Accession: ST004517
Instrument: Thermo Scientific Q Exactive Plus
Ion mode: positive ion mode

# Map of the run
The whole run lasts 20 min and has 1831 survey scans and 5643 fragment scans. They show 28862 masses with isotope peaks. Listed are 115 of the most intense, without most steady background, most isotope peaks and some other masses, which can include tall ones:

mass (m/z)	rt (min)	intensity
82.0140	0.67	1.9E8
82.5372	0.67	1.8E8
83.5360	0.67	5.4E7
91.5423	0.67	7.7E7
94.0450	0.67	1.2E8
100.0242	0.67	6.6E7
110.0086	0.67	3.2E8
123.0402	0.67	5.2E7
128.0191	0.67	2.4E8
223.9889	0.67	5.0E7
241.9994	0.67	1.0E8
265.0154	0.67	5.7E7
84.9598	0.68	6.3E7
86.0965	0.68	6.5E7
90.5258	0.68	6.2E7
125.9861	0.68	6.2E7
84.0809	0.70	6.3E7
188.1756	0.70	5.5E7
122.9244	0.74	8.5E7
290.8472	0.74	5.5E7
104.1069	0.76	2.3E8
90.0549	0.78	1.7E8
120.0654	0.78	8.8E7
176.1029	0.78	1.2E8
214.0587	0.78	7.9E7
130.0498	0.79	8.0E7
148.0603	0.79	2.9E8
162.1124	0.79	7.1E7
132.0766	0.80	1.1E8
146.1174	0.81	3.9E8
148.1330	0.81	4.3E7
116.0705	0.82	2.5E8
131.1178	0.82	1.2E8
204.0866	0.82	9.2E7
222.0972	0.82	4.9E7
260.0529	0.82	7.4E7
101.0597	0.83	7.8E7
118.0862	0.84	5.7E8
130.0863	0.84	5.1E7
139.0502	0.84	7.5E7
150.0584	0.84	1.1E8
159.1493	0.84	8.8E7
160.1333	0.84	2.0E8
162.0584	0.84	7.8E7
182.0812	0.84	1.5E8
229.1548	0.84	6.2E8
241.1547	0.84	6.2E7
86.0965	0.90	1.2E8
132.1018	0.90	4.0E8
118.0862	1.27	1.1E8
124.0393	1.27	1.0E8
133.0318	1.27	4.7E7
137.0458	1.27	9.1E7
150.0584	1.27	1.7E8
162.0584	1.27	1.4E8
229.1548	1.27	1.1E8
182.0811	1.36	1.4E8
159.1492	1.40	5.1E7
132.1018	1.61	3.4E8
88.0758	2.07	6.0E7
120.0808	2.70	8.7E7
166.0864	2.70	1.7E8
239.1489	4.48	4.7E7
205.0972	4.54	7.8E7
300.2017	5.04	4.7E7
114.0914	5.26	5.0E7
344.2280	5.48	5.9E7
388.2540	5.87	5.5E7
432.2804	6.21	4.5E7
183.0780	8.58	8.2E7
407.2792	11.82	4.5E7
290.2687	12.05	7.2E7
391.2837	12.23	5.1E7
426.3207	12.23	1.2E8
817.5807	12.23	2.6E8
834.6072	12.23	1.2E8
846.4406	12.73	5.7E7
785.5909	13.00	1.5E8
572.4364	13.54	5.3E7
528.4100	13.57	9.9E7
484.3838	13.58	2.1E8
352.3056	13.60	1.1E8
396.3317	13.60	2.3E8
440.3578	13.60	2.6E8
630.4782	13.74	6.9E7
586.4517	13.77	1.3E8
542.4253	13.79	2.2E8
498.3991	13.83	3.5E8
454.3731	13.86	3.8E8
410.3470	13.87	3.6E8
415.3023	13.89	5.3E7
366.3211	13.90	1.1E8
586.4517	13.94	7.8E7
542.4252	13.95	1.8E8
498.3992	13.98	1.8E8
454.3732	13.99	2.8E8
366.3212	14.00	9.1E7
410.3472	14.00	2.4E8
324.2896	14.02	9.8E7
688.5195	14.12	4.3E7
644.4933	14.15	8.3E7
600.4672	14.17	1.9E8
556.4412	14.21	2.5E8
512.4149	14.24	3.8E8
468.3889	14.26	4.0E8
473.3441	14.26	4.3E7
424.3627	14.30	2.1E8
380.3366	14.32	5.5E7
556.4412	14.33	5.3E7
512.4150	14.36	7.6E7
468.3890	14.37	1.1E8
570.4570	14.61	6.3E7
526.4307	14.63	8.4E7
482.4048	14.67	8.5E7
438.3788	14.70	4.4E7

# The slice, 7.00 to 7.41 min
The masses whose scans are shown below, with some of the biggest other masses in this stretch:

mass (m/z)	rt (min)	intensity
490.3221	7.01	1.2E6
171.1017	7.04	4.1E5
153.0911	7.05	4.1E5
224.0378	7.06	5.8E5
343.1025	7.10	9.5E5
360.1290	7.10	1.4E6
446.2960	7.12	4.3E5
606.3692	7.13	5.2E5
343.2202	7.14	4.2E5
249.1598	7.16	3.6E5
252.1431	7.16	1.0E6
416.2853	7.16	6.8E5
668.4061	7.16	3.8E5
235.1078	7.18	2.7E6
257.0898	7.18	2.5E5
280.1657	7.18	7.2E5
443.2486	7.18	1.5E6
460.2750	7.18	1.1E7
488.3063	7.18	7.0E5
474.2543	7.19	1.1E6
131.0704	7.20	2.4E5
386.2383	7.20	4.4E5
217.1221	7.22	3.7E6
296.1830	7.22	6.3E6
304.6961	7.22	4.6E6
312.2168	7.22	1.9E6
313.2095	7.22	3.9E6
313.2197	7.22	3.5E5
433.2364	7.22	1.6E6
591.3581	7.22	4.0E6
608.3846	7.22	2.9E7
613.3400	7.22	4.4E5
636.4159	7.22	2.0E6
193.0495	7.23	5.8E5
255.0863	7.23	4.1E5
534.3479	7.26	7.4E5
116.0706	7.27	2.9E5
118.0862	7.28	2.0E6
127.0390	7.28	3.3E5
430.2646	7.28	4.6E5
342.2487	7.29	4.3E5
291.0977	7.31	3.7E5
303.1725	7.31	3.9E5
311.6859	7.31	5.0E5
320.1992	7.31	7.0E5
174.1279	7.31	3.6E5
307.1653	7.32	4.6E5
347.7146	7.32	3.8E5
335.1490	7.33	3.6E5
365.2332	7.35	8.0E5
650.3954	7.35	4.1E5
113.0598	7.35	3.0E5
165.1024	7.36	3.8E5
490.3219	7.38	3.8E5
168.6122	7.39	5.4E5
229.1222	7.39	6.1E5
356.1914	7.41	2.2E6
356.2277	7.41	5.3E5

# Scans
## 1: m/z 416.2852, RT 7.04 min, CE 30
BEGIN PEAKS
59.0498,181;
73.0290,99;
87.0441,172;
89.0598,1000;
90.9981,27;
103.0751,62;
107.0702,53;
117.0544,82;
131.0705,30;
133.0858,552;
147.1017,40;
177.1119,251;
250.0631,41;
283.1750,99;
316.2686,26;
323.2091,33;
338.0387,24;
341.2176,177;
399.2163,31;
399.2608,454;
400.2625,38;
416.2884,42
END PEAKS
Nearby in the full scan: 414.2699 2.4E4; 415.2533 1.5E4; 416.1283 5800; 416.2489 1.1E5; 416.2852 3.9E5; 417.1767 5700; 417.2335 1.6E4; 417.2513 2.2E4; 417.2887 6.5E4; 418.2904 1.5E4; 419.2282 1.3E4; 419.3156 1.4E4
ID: Ion C18H42NO9+, likely [M+NH4]+ of C18H38O9; structure open.
Peak formulas, by exact mass:
59.0498 C3H7O+
73.0290 C3H5O2+
87.0441 C4H7O2+
89.0598 C4H9O2+
103.0751 C5H11O2+
107.0702 C4H11O3+
117.0544 C5H9O3+
147.1017 C7H15O3+
177.1119 C8H17O4+
283.1750 C12H27O7+
341.2176 C15H33O8+
416.2884 precursor
Possible structures for C18H38O9 [M+NH4]+ (probability):
CC(O)COC(C)COCCOCCOCCOCCOCCOCCO (in silico) 13%
COCCOCCOCCOCCOCCOCCOCCOCCCO 5%
COCCOCCOCCOCCOCCOCCOCCOCCOC 5%
CC(CO)OCC(C)OCCOCCOCCOCCOCCOCCO (in silico) 3%
other 74%

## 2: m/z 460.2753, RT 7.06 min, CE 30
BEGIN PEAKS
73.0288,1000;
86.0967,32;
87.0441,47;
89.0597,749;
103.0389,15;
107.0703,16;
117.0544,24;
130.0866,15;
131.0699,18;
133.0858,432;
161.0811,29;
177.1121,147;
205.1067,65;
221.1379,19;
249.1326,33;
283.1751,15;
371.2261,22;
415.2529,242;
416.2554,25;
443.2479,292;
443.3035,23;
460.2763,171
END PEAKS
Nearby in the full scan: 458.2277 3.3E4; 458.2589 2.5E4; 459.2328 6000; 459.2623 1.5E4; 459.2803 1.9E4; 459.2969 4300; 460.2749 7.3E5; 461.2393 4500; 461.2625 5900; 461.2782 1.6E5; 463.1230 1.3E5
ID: Ion C19H42NO11+, likely [M+NH4]+ of C19H38O11; structure open.
Peak formulas, by exact mass:
73.0288 C3H5O2+
87.0441 C4H7O2+
89.0597 C4H9O2+
177.1121 C8H17O4+
205.1067 C9H17O5+
415.2529 C18H39O10+
443.2479 C19H39O11+
460.2763 precursor
Possible structures for C19H38O11 [M+NH4]+ (probability):
O=COCCOCCOCCOCCOCCOCCOCCOCCOCCO (in silico) 21%
other 79%

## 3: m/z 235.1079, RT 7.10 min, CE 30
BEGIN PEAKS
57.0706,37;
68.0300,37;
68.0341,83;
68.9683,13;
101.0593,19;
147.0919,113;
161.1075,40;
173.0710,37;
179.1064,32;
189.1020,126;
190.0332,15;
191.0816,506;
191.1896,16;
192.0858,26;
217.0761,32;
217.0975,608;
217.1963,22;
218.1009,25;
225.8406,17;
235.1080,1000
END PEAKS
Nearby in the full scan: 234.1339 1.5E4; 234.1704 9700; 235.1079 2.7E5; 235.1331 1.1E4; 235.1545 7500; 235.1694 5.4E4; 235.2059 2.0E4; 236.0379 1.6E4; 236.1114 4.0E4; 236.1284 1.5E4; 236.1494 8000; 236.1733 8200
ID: [M+H]+ of C12H14N2O3; best candidate, uncertain: 4-(2-hydroxyethyl)-6,7-dimethyl-1H-quinoxaline-2,3-dione, Cc1cc2[nH]c(=O)c(=O)n(CCO)c2cc1C.
Peak formulas, by exact mass:
57.0706 C4H9+
147.0919 C9H11N2+
161.1075 C10H13N2+
173.0710 C10H9N2O+
179.1064 C11H15O2+
189.1020 C11H13N2O+
191.0816 C10H11N2O2+
217.0975 C12H13N2O2+
235.1080 precursor
Possible structures for C12H14N2O3 [M+H]+ (probability):
4-(2-hydroxyethyl)-6,7-dimethyl-1H-quinoxaline-2,3-dione, Cc1cc2[nH]c(=O)c(=O)n(CCO)c2cc1C 55%
other 45%

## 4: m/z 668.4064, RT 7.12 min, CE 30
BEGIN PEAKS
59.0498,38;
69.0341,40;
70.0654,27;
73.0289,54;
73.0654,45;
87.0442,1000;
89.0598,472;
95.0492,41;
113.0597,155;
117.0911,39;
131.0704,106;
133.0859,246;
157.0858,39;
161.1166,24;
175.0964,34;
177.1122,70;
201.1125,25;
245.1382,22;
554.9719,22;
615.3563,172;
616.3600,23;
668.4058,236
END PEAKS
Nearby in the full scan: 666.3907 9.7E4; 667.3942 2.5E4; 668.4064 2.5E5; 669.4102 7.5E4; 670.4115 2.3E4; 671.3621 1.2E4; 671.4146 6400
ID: Fragments with one fitting formula: 131.0704 C6H11O3+, 113.0597 C6H9O2+, 89.0598 C4H9O2+, 87.0442 C4H7O2+, 73.0289 C3H5O2+.

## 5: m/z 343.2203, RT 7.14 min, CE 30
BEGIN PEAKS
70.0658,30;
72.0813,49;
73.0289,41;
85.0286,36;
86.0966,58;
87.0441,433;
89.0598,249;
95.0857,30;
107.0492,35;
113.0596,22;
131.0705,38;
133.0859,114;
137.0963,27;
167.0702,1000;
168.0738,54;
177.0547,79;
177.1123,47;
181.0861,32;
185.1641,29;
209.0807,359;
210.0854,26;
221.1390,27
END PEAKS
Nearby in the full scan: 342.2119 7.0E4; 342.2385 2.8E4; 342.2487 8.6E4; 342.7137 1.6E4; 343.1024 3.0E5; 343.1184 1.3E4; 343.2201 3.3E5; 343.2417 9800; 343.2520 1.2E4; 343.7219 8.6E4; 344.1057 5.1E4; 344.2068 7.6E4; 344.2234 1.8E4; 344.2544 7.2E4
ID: Fragments with one fitting formula: 89.0598 C4H9O2+, 87.0441 C4H7O2+, 86.0966 C5H12N+. The spectrum may be mixed.

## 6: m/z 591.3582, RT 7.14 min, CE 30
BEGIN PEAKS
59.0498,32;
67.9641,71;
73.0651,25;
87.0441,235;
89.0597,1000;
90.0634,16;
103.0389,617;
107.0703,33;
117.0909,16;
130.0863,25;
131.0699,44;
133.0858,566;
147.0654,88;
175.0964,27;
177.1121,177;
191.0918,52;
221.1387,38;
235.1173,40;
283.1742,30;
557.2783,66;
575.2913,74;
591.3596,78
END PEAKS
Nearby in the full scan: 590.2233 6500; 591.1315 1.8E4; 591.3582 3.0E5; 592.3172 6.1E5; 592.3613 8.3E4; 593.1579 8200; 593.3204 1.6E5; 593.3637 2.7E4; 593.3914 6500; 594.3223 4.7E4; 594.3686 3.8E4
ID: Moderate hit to HO-PEG13-OH, O(CCOCCO)CCOCCOCCOCCOCCOCCOCCOCCOCCOCCOCCO; C26H54O14 as [M+H]+. The formula is firmer than the structure.
Peak formulas, by exact mass:
87.0441 C4H7O2+
89.0597 C4H9O2+
117.0909 C6H13O2+
131.0699 C6H11O3+
175.0964 C8H15O4+
177.1121 C8H17O4+
221.1387 C10H21O5+
591.3596 precursor

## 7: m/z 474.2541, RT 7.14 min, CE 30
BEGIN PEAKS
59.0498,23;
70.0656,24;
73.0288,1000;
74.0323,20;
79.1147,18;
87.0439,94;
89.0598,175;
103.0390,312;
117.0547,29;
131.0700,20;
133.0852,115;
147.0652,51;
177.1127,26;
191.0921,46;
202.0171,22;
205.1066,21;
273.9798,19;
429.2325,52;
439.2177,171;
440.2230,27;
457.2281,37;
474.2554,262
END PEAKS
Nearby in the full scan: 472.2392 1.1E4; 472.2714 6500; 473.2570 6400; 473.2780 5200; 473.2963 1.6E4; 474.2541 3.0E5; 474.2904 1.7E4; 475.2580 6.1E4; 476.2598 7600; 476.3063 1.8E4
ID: Ion C19H40NO12+, likely [M+NH4]+ of C19H36O12; structure open. Likely class: Carboxylic acids and derivatives.
Peak formulas, by exact mass:
73.0288 C3H5O2+
87.0439 C4H7O2+
89.0598 C4H9O2+
103.0390 C4H7O3+
147.0652 C6H11O4+
191.0921 C8H15O5+
429.2325 C18H37O11+
439.2177 C19H35O11+
474.2554 precursor
Possible structures for C19H36O12 [M+NH4]+ (probability):
O=COCCOCCOCCOCCOCCOCCOCCOCCOCC(=O)O (in silico) 16%
other 84%

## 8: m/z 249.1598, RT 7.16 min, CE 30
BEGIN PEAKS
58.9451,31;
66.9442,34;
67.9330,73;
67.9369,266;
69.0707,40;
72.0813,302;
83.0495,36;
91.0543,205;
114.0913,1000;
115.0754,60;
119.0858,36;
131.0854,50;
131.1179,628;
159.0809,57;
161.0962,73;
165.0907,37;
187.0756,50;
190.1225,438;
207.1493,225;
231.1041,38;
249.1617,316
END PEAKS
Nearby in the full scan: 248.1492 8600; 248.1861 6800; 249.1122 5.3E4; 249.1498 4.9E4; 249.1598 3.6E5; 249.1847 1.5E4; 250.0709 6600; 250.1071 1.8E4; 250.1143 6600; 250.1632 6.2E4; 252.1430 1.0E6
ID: Composition C14H21N2O2+; not identified further. Likely class: Benzene and substituted derivatives.
Peak formulas, by exact mass:
72.0813 C4H10N+
91.0543 C7H7+
114.0913 C6H12NO+
115.0754 C6H11O2+
131.0854 C10H11+
131.1179 C6H15N2O+
159.0809 C11H11O+
161.0962 C11H13O+
190.1225 C12H16NO+
207.1493 C12H19N2O+
249.1617 precursor

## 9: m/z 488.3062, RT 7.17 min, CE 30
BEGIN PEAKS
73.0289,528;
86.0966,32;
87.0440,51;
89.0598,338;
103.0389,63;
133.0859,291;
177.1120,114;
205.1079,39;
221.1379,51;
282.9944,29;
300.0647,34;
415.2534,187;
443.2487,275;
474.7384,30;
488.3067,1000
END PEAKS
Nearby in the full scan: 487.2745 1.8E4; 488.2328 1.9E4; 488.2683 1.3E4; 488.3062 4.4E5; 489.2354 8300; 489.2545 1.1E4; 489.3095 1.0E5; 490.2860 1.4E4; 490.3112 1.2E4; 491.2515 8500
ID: Composition C21H46NO11+; not identified further.
Peak formulas, by exact mass:
73.0289 C3H5O2+
87.0440 C4H7O2+
89.0598 C4H9O2+
103.0389 C4H7O3+
177.1120 C8H17O4+
205.1079 C9H17O5+
221.1379 C10H21O5+
415.2534 C18H39O10+
443.2487 C19H39O11+
488.3067 precursor

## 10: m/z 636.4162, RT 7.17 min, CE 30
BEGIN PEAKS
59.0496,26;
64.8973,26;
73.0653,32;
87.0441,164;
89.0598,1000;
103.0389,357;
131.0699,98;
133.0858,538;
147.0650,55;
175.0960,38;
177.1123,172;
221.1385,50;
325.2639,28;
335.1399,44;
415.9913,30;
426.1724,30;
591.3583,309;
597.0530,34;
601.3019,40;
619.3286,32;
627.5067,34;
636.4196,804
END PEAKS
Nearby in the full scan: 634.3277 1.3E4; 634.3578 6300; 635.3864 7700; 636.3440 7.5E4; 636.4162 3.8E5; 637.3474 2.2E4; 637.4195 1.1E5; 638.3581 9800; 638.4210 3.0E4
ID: Ion C28H62NO14+, likely [M+NH4]+ of C28H58O14; structure open. Likely class: Organooxygen compounds.
Peak formulas, by exact mass:
87.0441 C4H7O2+
89.0598 C4H9O2+
103.0389 C4H7O3+
131.0699 C6H11O3+
147.0650 C6H11O4+
177.1123 C8H17O4+
221.1385 C10H21O5+
591.3583 C26H55O14+
636.4196 precursor
Possible structures for C28H58O14 [M+NH4]+ (probability):
CCOCCOCCOCCOCCOCCOCCOCCOCCOCCOCCOCCOCCOCCO 19%
OCCOCCOCCOCCOCCOCCOCCCCOCCOCCOCCOCCOCCOCCO (in silico) 13%
other 68%

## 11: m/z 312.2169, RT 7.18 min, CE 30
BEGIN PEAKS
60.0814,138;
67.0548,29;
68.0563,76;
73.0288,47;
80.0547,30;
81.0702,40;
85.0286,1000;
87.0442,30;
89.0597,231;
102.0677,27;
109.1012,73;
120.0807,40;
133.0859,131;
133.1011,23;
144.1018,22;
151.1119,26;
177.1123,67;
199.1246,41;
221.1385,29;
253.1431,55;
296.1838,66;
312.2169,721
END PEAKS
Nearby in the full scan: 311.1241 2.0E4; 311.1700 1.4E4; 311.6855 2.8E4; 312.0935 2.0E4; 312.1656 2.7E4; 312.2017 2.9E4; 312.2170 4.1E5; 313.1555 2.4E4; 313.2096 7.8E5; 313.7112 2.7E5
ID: Fragments are those of a acylcarnitine. Mass fits CAR 10:2, C17H29NO4, as [M+H]+.
Peak formulas, by exact mass:
60.0814 C3H10N+
73.0288 C3H5O2+
85.0286 C4H5O2+
109.1012 C8H13+
253.1431 C14H21O4+
312.2169 precursor

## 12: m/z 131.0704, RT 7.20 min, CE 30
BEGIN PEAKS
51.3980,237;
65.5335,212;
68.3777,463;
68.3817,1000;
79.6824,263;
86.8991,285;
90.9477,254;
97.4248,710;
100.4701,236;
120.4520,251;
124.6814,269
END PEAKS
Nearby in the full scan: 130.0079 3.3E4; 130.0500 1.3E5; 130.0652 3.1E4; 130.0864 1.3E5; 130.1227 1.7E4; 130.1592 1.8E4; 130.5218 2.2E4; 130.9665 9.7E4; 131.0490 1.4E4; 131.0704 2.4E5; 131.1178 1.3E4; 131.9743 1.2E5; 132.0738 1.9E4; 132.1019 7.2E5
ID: Best ion formula, uncertain: C6H11O3+. A better scan would help confirm this. Some main peaks are unassigned, so the spectrum may be mixed.

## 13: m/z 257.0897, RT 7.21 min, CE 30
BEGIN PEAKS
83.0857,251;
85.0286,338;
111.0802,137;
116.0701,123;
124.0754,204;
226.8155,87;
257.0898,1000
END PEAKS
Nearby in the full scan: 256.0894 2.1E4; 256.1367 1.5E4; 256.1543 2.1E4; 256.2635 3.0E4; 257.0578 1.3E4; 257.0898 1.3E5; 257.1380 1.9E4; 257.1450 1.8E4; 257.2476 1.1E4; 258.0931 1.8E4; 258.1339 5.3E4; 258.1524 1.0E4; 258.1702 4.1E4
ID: Appears at about the same time as scan 3, and the two masses fit one molecule, C12H14N2O3, as [M+H]+ there and [M+Na]+ here. [M+Na]+ of C12H14N2O3; best candidate, uncertain: 4-(2-hydroxyethyl)-6,7-dimethyl-1H-quinoxaline-2,3-dione, Cc1cc2[nH]c(=O)c(=O)n(CCO)c2cc1C. This ion alone may not settle the call.
Peak formulas, by exact mass:
83.0857 C6H11+
85.0286 C4H5O2+
111.0802 C7H11O+
116.0701 C5H10NO2+
124.0754 C7H10NO+
257.0898 precursor

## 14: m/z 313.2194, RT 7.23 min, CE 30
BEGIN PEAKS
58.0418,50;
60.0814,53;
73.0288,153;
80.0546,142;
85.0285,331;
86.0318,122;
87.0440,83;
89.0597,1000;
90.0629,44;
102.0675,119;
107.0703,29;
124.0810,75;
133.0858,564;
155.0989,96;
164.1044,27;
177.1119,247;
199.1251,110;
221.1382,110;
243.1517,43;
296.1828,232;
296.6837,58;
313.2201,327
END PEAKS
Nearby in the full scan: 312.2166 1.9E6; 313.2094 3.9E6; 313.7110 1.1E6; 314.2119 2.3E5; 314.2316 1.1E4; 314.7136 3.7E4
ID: Fragments with one fitting formula: 89.0597 C4H9O2+, 87.0440 C4H7O2+, 85.0285 C4H5O2+, 73.0288 C3H5O2+, 60.0814 C3H10N+. The spectrum may be mixed.

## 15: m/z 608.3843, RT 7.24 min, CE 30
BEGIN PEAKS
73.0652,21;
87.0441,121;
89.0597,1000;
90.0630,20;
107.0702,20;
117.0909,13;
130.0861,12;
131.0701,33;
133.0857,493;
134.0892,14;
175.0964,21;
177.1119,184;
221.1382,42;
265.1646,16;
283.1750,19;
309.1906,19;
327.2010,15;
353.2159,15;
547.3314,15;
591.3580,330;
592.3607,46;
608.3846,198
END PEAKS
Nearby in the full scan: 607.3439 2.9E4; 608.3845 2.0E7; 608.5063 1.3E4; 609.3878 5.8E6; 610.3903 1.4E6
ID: Comes out with scan 6, and together they fit one molecule, C26H54O14, as [M+H]+ there and [M+NH4]+ here. Neutral formula C26H54O14 ([M+NH4]+); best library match HO-PEG13-OH, SMILES OCCOCCOCCOCCOCCOCCOCCOCCOCCOCCOCCOCCOCCO.
Peak formulas, by exact mass:
73.0652 C4H9O+
87.0441 C4H7O2+
89.0597 C4H9O2+ (piece *CCOCCO)
117.0909 C6H13O2+
177.1119 C8H17O4+ (piece *CCOCCOCCOCCO)
221.1382 C10H21O5+ (piece *CCOCCOCCOCCOCCO)
265.1646 C12H25O6+ (piece *CCOCCOCCOCCOCCOCCO)
309.1906 C14H29O7+ (piece *CCOCCOCCOCCOCCOCCOCCO)
608.3846 precursor

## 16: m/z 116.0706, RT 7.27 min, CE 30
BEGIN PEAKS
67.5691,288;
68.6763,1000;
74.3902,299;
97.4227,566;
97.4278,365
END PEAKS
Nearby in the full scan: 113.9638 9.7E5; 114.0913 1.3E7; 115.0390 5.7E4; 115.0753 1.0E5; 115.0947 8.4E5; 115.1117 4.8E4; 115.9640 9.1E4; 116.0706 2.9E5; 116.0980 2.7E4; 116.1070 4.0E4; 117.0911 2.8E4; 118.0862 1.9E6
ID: Best ion formula, uncertain: C5H10NO2+. A better scan would help confirm this. Some main peaks are unassigned, so the spectrum may be mixed.

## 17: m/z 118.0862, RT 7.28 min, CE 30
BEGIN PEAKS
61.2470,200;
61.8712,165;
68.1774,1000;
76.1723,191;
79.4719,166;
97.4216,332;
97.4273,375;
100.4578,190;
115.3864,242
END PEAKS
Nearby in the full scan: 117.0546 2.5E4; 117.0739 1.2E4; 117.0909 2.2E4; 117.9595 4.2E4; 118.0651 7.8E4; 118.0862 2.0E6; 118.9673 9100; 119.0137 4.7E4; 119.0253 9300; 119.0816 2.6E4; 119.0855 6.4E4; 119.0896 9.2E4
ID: Best ion formula, uncertain: C5H12NO2+. A better scan would help confirm this. Some main peaks are unassigned, so the spectrum may be mixed.

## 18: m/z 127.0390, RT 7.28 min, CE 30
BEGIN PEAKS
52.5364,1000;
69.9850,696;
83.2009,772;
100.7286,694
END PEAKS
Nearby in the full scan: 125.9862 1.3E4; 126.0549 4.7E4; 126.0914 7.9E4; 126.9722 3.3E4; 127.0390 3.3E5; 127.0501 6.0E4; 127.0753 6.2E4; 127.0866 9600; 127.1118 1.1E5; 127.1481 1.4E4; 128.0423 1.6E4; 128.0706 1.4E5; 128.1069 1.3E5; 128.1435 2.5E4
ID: Best ion formula, uncertain: C6H7O3+. A better scan would help confirm this. Some main peaks are unassigned, so the spectrum may be mixed.

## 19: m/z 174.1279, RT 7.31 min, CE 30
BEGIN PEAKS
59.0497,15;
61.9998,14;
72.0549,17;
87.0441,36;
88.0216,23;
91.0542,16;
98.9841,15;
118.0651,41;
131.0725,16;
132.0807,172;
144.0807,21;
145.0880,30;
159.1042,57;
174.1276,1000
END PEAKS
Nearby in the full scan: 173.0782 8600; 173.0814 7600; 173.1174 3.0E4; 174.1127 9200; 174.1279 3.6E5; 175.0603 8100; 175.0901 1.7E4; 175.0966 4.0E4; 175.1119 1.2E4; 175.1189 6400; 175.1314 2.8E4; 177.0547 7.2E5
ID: [M+H]+ of C12H15N; best candidate, uncertain: 2,2,4-Trimethyl-1,2-dihydroquinoline, CC1=CC(C)(C)Nc2ccccc21. Likely class: Quinolines and derivatives.
Peak formulas, by exact mass:
91.0542 C7H7+
118.0651 C8H8N+
132.0807 C9H10N+
144.0807 C10H10N+
145.0880 C10H11N+•
159.1042 C11H13N+•
174.1276 precursor
Possible structures for C12H15N [M+H]+ (probability):
2,2,4-Trimethyl-1,2-dihydroquinoline, CC1=CC(C)(C)Nc2ccccc21 64%
other 36%

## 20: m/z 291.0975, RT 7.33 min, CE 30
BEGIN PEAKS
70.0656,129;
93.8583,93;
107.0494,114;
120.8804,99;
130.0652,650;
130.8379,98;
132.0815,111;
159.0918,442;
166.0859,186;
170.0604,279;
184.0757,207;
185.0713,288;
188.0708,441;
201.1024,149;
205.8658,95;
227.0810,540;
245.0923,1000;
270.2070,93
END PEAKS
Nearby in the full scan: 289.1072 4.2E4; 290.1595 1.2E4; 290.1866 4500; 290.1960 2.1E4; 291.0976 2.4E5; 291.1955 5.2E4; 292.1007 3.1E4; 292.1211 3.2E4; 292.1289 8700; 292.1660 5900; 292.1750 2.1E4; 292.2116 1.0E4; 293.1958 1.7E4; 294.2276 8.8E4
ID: [M+H]+ of C14H14N2O5; best candidate, uncertain: Malonyltryptophan, O=C(O)CC(=O)NC(Cc1c[nH]c2ccccc12)C(=O)O. Likely class: Carboxylic acids and derivatives.
Peak formulas, by exact mass:
70.0656 C4H8N+
107.0494 C7H7O+
130.0652 C9H8N+
132.0815 C9H10N+
159.0918 C10H11N2+
166.0859 C9H12NO2+
170.0604 C11H8NO+
184.0757 C12H10NO+
185.0713 C11H9N2O+
188.0708 C11H10NO2+
201.1024 C12H13N2O+
227.0810 C13H11N2O2+
245.0923 C13H13N2O3+
Possible structures for C14H14N2O5 [M+H]+ (probability):
Malonyltryptophan, O=C(O)CC(=O)NC(Cc1c[nH]c2ccccc12)C(=O)O 65%
other 35%

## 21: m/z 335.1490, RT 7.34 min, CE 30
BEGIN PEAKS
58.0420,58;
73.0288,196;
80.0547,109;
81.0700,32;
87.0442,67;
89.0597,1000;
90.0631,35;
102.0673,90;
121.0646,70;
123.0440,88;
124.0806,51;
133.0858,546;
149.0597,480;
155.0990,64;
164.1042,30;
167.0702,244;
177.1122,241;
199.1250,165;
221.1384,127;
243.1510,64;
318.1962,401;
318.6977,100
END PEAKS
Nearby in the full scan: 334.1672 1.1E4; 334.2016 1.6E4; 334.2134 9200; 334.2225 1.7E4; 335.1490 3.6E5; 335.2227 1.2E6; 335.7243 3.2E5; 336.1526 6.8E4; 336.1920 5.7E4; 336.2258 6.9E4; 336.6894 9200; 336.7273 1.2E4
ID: Ion C18H23O6+, likely [M+H]+ of C18H22O6; structure open. The spectrum may be mixed.
Peak formulas, by exact mass:
73.0288 C3H5O2+
87.0442 C4H7O2+
89.0597 C4H9O2+
121.0646 C8H9O+
123.0440 C7H7O2+
149.0597 C9H9O2+
167.0702 C9H11O3+
177.1122 C8H17O4+

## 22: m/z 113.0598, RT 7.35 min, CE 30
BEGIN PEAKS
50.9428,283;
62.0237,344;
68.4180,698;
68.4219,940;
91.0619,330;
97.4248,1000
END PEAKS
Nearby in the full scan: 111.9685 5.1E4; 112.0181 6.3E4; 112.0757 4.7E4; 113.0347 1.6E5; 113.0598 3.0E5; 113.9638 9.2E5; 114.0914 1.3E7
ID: Best ion formula, uncertain: C6H9O2+. Some main peaks are unassigned, so the spectrum may be mixed. The spectrum may be mixed.

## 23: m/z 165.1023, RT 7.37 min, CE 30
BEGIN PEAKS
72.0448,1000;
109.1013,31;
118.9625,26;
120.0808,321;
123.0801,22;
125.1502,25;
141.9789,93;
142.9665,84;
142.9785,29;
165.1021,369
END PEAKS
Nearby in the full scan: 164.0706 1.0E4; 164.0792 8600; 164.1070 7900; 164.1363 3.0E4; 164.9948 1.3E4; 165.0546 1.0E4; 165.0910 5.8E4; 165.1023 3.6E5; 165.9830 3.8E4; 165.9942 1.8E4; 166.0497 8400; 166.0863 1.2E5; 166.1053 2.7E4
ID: Ion C9H13N2O+, likely [M+H]+ of C9H12N2O; structure open.
Peak formulas, by exact mass:
72.0448 C3H6NO+
120.0808 C8H10N+
165.1021 precursor

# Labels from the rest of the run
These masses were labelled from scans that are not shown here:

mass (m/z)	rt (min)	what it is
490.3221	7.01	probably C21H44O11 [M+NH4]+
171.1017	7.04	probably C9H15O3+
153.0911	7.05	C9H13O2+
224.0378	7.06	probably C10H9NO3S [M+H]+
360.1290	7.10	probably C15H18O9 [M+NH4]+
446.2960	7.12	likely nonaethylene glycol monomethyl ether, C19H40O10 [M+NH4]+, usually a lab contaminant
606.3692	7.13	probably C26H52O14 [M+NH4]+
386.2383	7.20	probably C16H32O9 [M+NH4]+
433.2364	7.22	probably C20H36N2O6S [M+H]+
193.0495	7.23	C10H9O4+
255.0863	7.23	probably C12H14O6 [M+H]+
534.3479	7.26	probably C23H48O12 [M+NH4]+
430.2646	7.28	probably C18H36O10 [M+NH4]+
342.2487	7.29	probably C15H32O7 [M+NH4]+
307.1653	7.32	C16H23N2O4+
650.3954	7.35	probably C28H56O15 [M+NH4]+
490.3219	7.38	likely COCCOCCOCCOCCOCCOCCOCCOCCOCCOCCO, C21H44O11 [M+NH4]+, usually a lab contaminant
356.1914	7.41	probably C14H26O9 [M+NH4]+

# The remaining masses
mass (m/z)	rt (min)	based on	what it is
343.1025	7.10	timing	probably [M+H]+ of the molecule that gives 360.1290 (C15H18O9)
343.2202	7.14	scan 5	unknown
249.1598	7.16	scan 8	C14H21N2O2+
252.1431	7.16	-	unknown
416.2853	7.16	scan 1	probably C18H38O9 [M+NH4]+
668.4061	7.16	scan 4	unknown
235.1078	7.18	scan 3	tentatively 4-(2-hydroxyethyl)-6,7-dimethyl-1H-quinoxaline-2,3-dione, C12H14N2O3 [M+H]+
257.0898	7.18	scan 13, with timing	probably [M+Na]+ of the molecule that gives 235.1078 (C12H14N2O3)
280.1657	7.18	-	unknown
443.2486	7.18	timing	probably [M+H]+ of the molecule that gives 460.2750 (C19H38O11), in a PEG-type series, so probably a contaminant
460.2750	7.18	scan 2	probably C19H38O11 [M+NH4]+, in a PEG-type series, so probably a contaminant
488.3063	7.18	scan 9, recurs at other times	C21H46NO11+ (perhaps background, or a peak's tail)
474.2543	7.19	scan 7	probably C19H36O12 [M+NH4]+
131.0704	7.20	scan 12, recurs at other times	tentatively C6H11O3+ (the spectrum may be mixed) (perhaps background, or a peak's tail)
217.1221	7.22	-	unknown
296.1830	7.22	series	likely a PEG-type polymer or detergent, one of a series with steps of C2H4O
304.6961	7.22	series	likely a PEG-type polymer or detergent, one of a series with steps of C2H4O
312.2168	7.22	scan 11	CAR 10:2, C17H29NO4 [M+H]+
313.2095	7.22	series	likely a PEG-type polymer or detergent, one of a series with steps of C2H4O
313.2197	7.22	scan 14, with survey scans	probably an isotope peak of 312.2168
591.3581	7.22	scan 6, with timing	probably [M+H]+ of the molecule that gives 608.3846 (putatively HO-PEG13-OH), usually a lab contaminant
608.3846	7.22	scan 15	putatively HO-PEG13-OH, C26H54O14 [M+NH4]+, usually a lab contaminant
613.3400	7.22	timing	probably [M+Na]+ of the molecule that gives 608.3846 (putatively HO-PEG13-OH), usually a lab contaminant
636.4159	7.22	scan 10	probably C28H58O14 [M+NH4]+, in a PEG-type series, so probably a contaminant
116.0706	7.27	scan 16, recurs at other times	tentatively C5H10NO2+ (the spectrum may be mixed) (perhaps background, or a peak's tail)
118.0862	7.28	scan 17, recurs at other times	tentatively C5H12NO2+ (the spectrum may be mixed) (perhaps background, or a peak's tail)
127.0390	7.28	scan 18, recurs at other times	tentatively C6H7O3+ (the spectrum may be mixed) (perhaps background, or a peak's tail)
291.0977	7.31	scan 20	tentatively Malonyltryptophan, C14H14N2O5 [M+H]+
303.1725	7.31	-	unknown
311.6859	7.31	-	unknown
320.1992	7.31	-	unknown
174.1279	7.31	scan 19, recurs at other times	tentatively 2,2,4-Trimethyl-1,2-dihydroquinoline, C12H15N [M+H]+, usually a lab contaminant (perhaps background, or a peak's tail)
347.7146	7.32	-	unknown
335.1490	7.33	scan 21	probably C18H22O6 [M+H]+ (the spectrum may be mixed)
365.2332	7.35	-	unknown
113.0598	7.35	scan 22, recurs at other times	tentatively C6H9O2+ (the spectrum may be mixed) (perhaps background, or a peak's tail)
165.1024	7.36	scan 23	probably C9H12N2O [M+H]+
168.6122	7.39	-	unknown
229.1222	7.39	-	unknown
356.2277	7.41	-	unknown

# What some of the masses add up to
- At 7.10 min, 2 masses probably come from one molecule, C15H18O9: 360.1290 [M+NH4]+ and 343.1025 [M+H]+.
- At 7.18 min, 2 masses probably come from one molecule, tentatively 4-(2-hydroxyethyl)-6,7-dimethyl-1H-quinoxaline-2,3-dione (C12H14N2O3): 235.1078 [M+H]+ and 257.0898 [M+Na]+.
- At 7.18 min, 2 masses probably come from one molecule, C19H38O11, in a PEG-type series, so probably a contaminant: 460.2750 [M+NH4]+ and 443.2486 [M+H]+.
- At 7.22 min, 3 masses probably come from one molecule, putatively HO-PEG13-OH (C26H54O14), usually a lab contaminant: 608.3846 [M+NH4]+, 591.3581 [M+H]+ and 613.3400 [M+Na]+.